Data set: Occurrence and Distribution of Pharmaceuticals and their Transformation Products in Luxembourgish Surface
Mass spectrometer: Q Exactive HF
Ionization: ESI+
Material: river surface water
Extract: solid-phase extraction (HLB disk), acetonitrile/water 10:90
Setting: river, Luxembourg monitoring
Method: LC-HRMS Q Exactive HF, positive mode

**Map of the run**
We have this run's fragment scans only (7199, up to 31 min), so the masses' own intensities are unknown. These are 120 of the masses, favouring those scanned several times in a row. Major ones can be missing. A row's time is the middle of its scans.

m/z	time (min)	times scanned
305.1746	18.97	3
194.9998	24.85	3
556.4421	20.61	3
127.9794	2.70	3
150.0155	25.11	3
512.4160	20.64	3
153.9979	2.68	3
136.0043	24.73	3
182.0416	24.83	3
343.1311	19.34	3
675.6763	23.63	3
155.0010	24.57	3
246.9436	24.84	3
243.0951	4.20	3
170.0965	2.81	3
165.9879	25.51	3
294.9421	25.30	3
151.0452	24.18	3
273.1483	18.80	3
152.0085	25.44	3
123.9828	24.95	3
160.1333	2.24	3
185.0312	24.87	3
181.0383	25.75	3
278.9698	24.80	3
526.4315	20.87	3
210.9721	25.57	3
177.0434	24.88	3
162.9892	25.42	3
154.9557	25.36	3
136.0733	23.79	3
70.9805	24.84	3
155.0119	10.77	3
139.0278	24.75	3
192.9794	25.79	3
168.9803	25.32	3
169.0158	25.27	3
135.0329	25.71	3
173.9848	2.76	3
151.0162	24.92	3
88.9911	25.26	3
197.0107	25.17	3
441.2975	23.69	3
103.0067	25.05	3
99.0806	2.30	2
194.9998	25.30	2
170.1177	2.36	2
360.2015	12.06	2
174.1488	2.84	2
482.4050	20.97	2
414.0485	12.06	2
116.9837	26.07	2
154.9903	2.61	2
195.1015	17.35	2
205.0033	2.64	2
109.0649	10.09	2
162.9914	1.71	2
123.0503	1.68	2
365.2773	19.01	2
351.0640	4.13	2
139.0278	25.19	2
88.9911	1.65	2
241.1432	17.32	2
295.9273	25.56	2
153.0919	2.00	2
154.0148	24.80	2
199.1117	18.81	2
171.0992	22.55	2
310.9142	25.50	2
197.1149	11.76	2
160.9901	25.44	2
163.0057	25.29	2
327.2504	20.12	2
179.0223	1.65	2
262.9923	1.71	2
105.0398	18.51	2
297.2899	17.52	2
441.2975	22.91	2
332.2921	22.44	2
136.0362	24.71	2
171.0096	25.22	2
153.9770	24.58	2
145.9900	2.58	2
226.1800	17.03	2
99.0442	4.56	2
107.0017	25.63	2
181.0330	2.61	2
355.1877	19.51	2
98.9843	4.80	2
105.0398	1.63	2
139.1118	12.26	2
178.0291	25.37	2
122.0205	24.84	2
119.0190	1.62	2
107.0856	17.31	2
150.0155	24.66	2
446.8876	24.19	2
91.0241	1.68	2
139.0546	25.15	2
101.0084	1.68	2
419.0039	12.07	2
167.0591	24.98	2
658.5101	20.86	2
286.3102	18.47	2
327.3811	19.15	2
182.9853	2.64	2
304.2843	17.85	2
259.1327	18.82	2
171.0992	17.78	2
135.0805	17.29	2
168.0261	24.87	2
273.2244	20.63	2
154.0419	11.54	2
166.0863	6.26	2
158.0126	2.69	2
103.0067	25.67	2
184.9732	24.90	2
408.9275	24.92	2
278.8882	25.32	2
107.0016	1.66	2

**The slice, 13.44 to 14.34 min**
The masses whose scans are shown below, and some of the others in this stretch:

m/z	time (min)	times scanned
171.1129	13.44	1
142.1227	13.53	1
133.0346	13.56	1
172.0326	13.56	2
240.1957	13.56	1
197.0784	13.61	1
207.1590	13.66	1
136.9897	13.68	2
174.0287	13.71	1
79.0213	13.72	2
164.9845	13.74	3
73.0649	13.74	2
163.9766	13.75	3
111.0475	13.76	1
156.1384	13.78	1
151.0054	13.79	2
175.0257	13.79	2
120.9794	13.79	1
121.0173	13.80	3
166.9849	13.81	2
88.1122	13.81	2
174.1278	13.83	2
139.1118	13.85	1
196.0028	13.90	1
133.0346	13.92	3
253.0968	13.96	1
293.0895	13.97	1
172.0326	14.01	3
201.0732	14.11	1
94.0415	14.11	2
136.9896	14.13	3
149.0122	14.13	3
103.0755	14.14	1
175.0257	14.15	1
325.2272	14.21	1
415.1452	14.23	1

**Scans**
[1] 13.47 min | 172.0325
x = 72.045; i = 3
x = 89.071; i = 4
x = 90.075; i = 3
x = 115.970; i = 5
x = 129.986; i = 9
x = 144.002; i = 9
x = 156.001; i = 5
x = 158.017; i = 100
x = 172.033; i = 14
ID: Reads as metal adduct ion. Estimated probability 0.56.

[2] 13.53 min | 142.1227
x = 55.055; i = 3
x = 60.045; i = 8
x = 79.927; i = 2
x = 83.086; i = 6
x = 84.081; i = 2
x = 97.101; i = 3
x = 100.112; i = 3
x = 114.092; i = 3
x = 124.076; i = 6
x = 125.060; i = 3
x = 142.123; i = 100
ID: Tentatively N-Cyclohexylacetamide, CC(=O)NC1CCCCC1 (C8H15NO, [M+H]+). Estimated probability 0.63.
Structure candidates for C8H15NO [M+H]+, most likely first: 0.63 N-Cyclohexylacetamide, CC(=O)NC1CCCCC1; 0.37 other
Assigned peaks: 55.055: C4H7+ (loss of C4H9NO); 60.045: C2H6NO+ (loss of C6H10); 83.086: C6H11+ (loss of C2H5NO); 84.081: C5H10N+ (loss of C3H6O); 97.101: C7H13+ (loss of CH3NO); 100.112: C6H14N+ (loss of C2H2O); 114.092: C6H12NO+ (loss of C2H4); 142.123: C8H16NO+ (precursor)

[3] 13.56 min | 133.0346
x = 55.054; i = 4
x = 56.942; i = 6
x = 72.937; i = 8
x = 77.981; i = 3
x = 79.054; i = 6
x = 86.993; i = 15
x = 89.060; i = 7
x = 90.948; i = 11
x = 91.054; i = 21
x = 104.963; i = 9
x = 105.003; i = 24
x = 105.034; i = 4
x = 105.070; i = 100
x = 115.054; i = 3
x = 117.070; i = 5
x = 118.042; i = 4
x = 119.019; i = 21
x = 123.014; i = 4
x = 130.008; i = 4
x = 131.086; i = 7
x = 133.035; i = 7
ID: Precursor loses C2H4 to 105.003, C2H6O to 86.993.

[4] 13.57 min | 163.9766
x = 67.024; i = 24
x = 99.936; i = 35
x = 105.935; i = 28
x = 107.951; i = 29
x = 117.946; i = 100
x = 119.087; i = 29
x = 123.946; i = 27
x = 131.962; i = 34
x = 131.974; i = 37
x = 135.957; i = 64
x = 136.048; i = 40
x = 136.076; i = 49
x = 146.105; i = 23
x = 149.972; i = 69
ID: Reads as inorganic or metal-containing ion. Estimated probability 0.80.

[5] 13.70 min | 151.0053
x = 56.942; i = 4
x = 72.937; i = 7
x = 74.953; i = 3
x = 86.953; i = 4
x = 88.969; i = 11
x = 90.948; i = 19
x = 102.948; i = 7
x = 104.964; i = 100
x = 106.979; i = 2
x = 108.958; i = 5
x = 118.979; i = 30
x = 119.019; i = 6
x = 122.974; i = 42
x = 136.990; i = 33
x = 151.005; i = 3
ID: Reads as inorganic or metal-containing ion. Estimated probability 0.80.

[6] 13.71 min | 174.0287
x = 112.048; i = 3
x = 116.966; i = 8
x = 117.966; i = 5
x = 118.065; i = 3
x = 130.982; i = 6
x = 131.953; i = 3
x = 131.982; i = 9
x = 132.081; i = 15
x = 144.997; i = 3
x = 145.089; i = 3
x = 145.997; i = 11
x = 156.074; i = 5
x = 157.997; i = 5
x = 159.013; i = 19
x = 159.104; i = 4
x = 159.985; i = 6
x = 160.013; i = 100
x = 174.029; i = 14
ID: Precursor loses C2H4 to 145.997.

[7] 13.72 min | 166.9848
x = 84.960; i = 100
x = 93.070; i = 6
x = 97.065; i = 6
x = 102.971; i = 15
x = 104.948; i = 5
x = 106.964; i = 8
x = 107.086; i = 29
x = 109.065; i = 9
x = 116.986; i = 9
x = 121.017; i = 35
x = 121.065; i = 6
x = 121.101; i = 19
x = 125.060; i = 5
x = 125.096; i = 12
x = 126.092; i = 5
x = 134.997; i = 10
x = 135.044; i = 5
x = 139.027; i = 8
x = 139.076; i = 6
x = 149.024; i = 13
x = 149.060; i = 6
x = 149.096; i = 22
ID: Not annotated.

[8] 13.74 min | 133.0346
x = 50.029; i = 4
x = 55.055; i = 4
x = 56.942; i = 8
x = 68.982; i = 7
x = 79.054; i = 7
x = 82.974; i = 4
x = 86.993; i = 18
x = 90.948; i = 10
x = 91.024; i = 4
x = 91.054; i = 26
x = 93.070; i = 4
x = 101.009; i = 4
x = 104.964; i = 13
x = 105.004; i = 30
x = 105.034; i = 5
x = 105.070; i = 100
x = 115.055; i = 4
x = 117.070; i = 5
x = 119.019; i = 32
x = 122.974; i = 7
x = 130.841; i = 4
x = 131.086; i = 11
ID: Probably not a sample metabolite as such: magnesium adduct ion, MgC3H9O4+. A better scan would help confirm this. Estimated probability 0.71.

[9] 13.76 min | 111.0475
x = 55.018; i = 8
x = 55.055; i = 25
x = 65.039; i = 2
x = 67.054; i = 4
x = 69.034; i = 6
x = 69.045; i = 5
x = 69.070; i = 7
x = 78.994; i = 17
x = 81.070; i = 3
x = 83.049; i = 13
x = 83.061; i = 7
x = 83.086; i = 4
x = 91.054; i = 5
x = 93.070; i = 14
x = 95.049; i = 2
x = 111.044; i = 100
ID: No confident match or formula.

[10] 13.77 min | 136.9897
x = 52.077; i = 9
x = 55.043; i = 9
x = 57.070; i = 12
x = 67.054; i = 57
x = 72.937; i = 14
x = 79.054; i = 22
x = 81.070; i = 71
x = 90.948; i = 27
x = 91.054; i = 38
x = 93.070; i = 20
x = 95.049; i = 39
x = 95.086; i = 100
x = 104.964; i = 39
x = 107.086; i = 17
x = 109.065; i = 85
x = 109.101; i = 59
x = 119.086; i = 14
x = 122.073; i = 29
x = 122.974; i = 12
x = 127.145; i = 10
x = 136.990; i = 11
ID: Probably not a sample metabolite as such: iron adduct ion, FeC2H9O3+. A better scan would help confirm this. Estimated probability 0.95.

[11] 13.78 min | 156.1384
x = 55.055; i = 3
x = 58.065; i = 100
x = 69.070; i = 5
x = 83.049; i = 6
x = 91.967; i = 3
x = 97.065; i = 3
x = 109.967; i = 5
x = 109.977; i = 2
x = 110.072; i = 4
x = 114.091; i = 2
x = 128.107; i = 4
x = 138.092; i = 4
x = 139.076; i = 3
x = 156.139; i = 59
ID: Tentatively Triacetonamine, CC1(C)CC(=O)CC(C)(C)N1 or a related isomer (C9H17NO, [M+H]+). Estimated probability 0.66.
Structure candidates for C9H17NO [M+H]+, most likely first: 0.44 Triacetonamine, CC1(C)CC(=O)CC(C)(C)N1; 0.56 other
Assigned peaks: 58.065: C3H8N+ (loss of C6H10O); 69.070: C5H9+ (loss of C4H9NO); 83.049: C5H7O+ (loss of C4H11N); 156.139: C9H18NO+ (precursor)

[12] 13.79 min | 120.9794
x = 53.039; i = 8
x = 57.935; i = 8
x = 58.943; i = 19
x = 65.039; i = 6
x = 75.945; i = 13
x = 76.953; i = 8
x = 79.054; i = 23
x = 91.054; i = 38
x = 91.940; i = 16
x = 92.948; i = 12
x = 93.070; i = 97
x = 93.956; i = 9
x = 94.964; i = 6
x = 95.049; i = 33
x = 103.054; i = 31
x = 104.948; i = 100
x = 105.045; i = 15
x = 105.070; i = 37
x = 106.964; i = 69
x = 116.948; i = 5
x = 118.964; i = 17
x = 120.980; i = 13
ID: Probably not a sample metabolite as such: nickel adduct ion, NiC2H7O2+. Estimated probability 0.88.

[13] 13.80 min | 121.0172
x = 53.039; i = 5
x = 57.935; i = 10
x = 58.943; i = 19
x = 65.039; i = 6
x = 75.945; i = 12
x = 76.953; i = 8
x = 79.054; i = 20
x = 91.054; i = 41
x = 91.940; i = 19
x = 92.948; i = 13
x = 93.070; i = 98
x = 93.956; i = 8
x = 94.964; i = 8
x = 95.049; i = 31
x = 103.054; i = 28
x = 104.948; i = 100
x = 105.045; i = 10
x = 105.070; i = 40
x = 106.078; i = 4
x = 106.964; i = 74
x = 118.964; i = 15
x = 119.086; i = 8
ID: No confident match or formula.

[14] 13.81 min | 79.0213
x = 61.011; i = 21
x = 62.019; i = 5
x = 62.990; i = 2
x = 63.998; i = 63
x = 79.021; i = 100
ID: C2H6OS, seen as [M+H]+; assigned to Dimethyl sulfoxide, C[S+](C)[O-]. Estimated probability 0.90.
Structure candidates for C2H6OS [M+H]+, most likely first: 0.90 Dimethyl sulfoxide, C[S+](C)[O-]; 0.10 other
Assigned peaks: 61.011: C2H5S+ (loss of H2O); 79.021: C2H7OS+ (precursor)

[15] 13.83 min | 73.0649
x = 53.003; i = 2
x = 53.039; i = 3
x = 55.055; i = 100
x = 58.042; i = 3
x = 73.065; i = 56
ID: C4H9O+; most likely C4H8O as [M+H]+. No structure assigned. Estimated probability 0.95. Likely class: Organooxygen compounds.
Structure candidates for C4H8O [M+H]+, most likely first: 0.47 Butanone, CCC(C)=O; 0.11 2-methylpropanal, CC(C)C=O; 0.42 other
Assigned peaks: 55.055: C4H7+ (loss of H2O); 73.065: C4H9O+ (precursor)

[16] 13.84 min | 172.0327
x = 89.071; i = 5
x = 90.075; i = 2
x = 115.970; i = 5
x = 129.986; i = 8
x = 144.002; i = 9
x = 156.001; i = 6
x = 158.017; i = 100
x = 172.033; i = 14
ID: Reads as metal adduct ion. Estimated probability 0.56.

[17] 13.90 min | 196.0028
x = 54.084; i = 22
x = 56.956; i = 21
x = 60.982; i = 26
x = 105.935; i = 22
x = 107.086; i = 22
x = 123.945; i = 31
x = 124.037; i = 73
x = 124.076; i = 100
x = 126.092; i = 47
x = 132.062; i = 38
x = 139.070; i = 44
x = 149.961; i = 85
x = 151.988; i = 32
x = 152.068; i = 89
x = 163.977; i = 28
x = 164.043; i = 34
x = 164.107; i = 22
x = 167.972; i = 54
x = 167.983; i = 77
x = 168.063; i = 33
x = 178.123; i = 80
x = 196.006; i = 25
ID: Probably not a sample metabolite as such: iron adduct ion, FeC4H12O5+. A better scan would help confirm this. Estimated probability 0.95.

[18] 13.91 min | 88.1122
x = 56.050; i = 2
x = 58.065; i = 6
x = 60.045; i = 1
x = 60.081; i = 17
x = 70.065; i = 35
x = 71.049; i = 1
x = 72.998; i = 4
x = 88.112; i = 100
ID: C5H14N+; most likely C5H13N as [M+H]+. No structure assigned.

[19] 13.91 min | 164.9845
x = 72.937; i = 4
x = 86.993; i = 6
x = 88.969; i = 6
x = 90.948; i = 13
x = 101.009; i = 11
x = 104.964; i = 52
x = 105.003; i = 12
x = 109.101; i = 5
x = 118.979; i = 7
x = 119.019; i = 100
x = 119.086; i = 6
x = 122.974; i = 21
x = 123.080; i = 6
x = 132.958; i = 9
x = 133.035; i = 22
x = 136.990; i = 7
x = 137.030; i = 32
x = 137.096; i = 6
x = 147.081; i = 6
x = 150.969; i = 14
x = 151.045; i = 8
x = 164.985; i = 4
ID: Probably not a sample metabolite as such: iron adduct ion, FeC3H9O4+. A better scan would help confirm this. Estimated probability 0.95.

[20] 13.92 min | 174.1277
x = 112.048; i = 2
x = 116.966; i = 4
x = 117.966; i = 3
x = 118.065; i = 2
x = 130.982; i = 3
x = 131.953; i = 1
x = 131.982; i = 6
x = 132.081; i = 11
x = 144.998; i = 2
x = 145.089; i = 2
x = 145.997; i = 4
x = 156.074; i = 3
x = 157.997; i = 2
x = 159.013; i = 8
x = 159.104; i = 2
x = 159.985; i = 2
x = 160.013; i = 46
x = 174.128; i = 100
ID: Ion formula C12H16N+; adduct and structure open. A better scan would help confirm this.

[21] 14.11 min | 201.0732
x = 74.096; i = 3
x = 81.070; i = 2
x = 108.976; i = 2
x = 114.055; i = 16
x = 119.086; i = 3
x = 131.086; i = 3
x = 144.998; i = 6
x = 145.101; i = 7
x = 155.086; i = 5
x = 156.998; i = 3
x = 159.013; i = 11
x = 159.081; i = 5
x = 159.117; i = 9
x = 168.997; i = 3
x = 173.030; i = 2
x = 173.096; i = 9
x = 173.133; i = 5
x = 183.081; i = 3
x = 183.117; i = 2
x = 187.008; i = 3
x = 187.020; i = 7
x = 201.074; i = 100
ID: Fragments with one fitting formula: 155.086 C12H11+.

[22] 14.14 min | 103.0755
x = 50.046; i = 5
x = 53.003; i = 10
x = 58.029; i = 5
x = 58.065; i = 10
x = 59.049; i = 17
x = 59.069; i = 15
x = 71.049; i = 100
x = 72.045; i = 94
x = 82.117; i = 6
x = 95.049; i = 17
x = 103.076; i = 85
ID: C5H11O2+; most likely C5H10O2 as [M+H]+. No structure assigned.

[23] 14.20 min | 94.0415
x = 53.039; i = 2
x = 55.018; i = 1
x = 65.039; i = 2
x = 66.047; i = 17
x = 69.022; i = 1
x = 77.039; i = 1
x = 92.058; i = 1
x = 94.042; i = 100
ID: Precursor loses CO to 66.047. Fragments with one fitting formula: 65.039 C5H5+, 53.039 C4H5+.

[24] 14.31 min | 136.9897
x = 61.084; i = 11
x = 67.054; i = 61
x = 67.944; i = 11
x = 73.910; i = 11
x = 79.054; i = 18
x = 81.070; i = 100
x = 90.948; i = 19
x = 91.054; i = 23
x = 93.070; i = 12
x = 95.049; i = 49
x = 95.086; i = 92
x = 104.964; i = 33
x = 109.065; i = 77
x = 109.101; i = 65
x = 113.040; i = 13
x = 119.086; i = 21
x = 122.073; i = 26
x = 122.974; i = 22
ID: Probably not a sample metabolite as such: iron adduct ion, FeC2H9O3+. A better scan would help confirm this. Estimated probability 0.95.

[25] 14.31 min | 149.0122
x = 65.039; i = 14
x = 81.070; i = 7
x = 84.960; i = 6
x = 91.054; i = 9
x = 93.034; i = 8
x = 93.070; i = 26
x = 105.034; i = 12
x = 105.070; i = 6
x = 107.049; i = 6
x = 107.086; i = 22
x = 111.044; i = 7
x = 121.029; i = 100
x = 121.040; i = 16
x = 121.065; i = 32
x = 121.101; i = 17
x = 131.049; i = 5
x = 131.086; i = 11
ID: Unassigned.

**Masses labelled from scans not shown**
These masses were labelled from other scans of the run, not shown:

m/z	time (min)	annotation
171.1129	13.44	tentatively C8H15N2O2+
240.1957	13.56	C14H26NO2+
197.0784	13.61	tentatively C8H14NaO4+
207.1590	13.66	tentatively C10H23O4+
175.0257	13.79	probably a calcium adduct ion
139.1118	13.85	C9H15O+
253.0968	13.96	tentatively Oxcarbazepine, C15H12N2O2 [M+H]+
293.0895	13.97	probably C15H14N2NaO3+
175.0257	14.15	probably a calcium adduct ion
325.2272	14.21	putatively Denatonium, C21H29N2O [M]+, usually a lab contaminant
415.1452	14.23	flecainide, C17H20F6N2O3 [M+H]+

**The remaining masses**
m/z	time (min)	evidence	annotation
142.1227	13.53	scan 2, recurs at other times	tentatively N-Cyclohexylacetamide, C8H15NO [M+H]+, usually a lab contaminant (perhaps background, or a peak's tail)
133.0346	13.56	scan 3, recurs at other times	unassigned (perhaps background, or a peak's tail)
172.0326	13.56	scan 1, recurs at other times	probably a metal adduct ion (perhaps background, or a peak's tail)
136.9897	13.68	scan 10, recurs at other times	probably an iron adduct ion (perhaps background, or a peak's tail)
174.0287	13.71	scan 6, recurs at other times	unassigned (perhaps background, or a peak's tail)
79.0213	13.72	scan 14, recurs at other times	Dimethyl sulfoxide, C2H6OS [M+H]+, usually a lab contaminant (perhaps background, or a peak's tail)
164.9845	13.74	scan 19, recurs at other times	probably an iron adduct ion (perhaps background, or a peak's tail)
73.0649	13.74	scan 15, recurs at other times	probably C4H8O [M+H]+ (perhaps background, or a peak's tail)
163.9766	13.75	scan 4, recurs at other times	probably an inorganic or metal-containing ion (perhaps background, or a peak's tail)
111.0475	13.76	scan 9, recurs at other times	unassigned (perhaps background, or a peak's tail)
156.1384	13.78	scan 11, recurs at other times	tentatively Triacetonamine or an isomer, C9H17NO [M+H]+, usually a lab contaminant (perhaps background, or a peak's tail)
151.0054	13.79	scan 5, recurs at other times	probably an inorganic or metal-containing ion (perhaps background, or a peak's tail)
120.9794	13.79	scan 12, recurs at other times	probably a nickel adduct ion (perhaps background, or a peak's tail)
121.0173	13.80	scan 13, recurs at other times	unassigned (perhaps background, or a peak's tail)
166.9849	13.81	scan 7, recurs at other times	unassigned (perhaps background, or a peak's tail)
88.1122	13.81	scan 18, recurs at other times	probably C5H13N [M+H]+ (perhaps background, or a peak's tail)
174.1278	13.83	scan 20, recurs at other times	probably C12H16N+ (perhaps background, or a peak's tail)
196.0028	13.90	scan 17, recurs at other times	probably an iron adduct ion (perhaps background, or a peak's tail)
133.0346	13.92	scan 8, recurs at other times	probably a magnesium adduct ion (perhaps background, or a peak's tail)
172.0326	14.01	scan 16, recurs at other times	probably a metal adduct ion (perhaps background, or a peak's tail)
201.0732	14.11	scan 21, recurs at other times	unassigned (perhaps background, or a peak's tail)
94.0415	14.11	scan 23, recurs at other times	unassigned (perhaps background, or a peak's tail)
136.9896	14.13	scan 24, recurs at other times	probably an iron adduct ion (perhaps background, or a peak's tail)
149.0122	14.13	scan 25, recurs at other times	unassigned (perhaps background, or a peak's tail)
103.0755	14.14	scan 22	probably C5H10O2 [M+H]+